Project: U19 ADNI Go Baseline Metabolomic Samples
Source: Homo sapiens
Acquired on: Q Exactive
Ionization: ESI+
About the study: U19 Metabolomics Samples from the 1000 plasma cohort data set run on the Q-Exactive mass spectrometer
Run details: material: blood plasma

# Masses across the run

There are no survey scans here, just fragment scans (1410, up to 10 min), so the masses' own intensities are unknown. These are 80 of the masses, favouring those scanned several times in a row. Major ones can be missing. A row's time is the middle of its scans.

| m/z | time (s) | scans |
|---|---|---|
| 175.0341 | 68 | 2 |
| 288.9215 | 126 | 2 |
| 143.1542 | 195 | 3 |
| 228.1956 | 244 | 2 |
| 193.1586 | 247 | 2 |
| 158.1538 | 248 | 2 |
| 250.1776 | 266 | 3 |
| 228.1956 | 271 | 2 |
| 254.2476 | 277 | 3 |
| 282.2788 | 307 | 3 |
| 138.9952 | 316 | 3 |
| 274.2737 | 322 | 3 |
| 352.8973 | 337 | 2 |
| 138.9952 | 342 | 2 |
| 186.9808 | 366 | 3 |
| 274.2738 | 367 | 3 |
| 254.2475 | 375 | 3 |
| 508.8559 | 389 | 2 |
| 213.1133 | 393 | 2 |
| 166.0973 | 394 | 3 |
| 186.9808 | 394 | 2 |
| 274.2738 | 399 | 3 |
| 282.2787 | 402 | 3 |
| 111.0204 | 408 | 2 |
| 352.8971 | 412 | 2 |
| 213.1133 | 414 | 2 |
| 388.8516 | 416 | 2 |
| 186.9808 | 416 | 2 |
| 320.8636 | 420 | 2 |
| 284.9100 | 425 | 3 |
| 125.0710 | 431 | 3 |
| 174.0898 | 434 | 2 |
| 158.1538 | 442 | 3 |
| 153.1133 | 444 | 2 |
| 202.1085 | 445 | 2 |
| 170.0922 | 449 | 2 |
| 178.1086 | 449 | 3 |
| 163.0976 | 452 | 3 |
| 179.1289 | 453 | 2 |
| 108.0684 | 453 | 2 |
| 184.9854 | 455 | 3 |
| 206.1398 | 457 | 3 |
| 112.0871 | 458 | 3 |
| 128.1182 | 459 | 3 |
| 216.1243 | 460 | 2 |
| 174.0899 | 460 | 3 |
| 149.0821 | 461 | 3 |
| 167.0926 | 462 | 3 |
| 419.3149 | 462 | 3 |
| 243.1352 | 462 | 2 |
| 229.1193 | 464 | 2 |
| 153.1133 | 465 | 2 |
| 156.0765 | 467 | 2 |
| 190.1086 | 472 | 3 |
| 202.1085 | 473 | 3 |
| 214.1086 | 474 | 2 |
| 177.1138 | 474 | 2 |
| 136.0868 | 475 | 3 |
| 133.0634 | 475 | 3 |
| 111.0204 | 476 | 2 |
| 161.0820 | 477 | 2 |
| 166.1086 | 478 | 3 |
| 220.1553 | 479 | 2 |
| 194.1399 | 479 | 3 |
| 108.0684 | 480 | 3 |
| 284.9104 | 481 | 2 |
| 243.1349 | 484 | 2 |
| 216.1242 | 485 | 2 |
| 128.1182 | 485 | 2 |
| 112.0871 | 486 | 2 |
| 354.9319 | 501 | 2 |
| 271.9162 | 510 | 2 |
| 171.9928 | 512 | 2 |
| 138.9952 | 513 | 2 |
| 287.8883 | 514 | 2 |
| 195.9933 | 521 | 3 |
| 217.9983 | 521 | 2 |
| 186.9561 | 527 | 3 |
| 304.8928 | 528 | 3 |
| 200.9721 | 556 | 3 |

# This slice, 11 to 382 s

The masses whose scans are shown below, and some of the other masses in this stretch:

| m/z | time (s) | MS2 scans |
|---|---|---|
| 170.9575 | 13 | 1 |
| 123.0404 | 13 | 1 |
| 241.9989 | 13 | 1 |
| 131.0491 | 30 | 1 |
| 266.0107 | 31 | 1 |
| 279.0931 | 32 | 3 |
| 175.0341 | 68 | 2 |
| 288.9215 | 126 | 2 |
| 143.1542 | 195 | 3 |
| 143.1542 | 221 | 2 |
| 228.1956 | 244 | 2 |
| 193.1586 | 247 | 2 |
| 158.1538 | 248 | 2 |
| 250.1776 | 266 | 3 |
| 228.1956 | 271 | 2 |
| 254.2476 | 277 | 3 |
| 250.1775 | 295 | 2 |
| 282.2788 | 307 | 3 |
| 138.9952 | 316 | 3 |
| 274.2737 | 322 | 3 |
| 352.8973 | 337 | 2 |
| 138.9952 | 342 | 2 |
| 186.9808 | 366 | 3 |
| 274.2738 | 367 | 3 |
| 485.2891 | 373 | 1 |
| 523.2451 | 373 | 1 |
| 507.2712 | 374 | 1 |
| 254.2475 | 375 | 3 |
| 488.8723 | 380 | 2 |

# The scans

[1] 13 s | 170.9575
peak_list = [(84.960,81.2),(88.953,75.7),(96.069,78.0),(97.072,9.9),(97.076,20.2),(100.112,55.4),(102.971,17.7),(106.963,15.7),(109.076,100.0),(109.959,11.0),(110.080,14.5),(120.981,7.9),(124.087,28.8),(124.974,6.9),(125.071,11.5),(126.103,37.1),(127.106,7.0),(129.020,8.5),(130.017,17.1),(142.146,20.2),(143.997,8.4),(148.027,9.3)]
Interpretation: Likely inorganic or metal-containing ion. A better scan would help confirm this.

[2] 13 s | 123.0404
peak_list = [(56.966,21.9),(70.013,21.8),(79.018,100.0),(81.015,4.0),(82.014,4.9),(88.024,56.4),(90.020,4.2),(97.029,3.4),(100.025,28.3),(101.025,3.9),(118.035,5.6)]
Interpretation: Likely magnesium adduct ion: MgC4H7N2O+. A better scan would help confirm this.

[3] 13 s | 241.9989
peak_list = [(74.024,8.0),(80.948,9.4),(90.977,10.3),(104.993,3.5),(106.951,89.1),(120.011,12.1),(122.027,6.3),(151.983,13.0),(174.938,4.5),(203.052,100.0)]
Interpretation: Likely inorganic or metal-containing ion. A better scan would help confirm this.

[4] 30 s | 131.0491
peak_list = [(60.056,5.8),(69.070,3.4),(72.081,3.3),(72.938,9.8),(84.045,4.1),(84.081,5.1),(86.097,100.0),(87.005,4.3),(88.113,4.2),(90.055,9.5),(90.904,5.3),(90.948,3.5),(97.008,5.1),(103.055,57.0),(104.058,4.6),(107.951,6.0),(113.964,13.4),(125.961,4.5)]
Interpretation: Precursor loses CO to 103.055. Fragments with one fitting formula: 103.055 C8H7+, 84.081 C5H10N+.

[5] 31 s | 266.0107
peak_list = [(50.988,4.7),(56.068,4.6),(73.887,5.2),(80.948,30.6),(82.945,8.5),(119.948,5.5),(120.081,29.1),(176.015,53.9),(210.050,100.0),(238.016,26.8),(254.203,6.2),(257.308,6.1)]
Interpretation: Likely iron adduct ion: FeC10H12NO4+. A better scan would help confirm this.

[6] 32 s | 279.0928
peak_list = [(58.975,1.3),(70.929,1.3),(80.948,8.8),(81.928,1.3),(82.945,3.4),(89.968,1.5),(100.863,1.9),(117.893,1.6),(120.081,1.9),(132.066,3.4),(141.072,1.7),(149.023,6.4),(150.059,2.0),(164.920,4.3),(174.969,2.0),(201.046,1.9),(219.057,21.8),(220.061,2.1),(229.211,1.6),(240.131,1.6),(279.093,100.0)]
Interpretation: Tentative composition C18H16OP+. A better scan would help confirm this.

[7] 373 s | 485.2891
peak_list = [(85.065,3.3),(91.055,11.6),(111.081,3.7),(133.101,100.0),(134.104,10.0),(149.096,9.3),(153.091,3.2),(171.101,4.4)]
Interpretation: Level 3: C29H40O6 | [M+H]+ | CCCc1ccc(C2OC(C(O)CO)C3OC(c4ccc(CCC)cc4)OC(CCC)C3O2)cc1 or isomer

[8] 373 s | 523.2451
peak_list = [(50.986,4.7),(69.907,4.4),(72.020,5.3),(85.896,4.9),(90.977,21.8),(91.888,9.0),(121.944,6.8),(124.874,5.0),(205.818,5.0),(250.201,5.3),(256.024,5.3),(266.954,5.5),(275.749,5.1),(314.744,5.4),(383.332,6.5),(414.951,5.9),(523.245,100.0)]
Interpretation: Elutes with scan 7, and together they fit one molecule, C29H40O6, as [M+H]+ there and [M+K]+ here. That would make the ion C29H40KO6+.

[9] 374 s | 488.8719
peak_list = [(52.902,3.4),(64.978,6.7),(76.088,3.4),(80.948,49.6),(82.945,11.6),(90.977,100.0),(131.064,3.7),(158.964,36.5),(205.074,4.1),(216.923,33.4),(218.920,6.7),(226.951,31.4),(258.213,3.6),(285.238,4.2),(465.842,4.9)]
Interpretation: Likely inorganic or metal-containing ion.

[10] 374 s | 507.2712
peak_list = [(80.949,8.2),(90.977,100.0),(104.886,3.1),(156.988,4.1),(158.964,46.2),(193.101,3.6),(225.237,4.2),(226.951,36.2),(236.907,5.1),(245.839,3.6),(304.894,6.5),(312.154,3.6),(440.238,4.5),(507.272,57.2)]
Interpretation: Elutes with scan 7, and together they fit one molecule, C29H40O6, as [M+H]+ there and [M+Na]+ here. So this ion is probably C29H40NaO6+.

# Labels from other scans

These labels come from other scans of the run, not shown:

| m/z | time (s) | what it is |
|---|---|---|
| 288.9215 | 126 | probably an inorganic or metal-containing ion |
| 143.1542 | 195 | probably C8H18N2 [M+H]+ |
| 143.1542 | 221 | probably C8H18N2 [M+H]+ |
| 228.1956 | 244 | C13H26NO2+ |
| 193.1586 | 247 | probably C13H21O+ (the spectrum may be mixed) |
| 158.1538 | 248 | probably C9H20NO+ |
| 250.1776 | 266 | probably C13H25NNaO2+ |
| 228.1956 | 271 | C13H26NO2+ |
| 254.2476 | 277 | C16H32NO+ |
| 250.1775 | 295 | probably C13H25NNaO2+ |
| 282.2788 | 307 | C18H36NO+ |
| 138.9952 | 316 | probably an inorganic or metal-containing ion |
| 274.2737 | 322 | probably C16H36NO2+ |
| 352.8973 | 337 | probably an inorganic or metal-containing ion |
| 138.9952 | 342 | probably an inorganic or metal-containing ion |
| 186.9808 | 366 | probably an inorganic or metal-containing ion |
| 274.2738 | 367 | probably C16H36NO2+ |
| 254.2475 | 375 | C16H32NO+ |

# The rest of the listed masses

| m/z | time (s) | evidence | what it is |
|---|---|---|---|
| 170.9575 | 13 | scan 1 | probably an inorganic or metal-containing ion |
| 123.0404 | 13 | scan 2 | probably a magnesium adduct ion |
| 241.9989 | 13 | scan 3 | probably an inorganic or metal-containing ion |
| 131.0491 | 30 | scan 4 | unknown |
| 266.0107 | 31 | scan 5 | probably an iron adduct ion |
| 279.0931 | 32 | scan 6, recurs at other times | tentatively C18H16OP+ (perhaps background, or a peak's tail) |
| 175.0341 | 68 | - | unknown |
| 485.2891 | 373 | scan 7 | tentatively CCCc1ccc(C2OC(C(O)CO)C3OC(c4ccc(CCC)cc4)OC(CCC)C3O2)cc1 or an isomer, C29H40O6 [M+H]+ |
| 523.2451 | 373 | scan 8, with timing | probably [M+K]+ of the molecule that gives 485.2891 (C29H40O6) |
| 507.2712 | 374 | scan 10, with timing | probably [M+Na]+ of the molecule that gives 485.2891 (C29H40O6) |
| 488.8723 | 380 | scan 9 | probably an inorganic or metal-containing ion |

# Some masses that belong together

- At 373 s, 3 masses probably come from one molecule, tentatively CCCc1ccc(C2OC(C(O)CO)C3OC(c4ccc(CCC)cc4)OC(CCC)C3O2)cc1 or an isomer (C29H40O6): 485.2891 [M+H]+, 507.2712 [M+Na]+ and 523.2451 [M+K]+.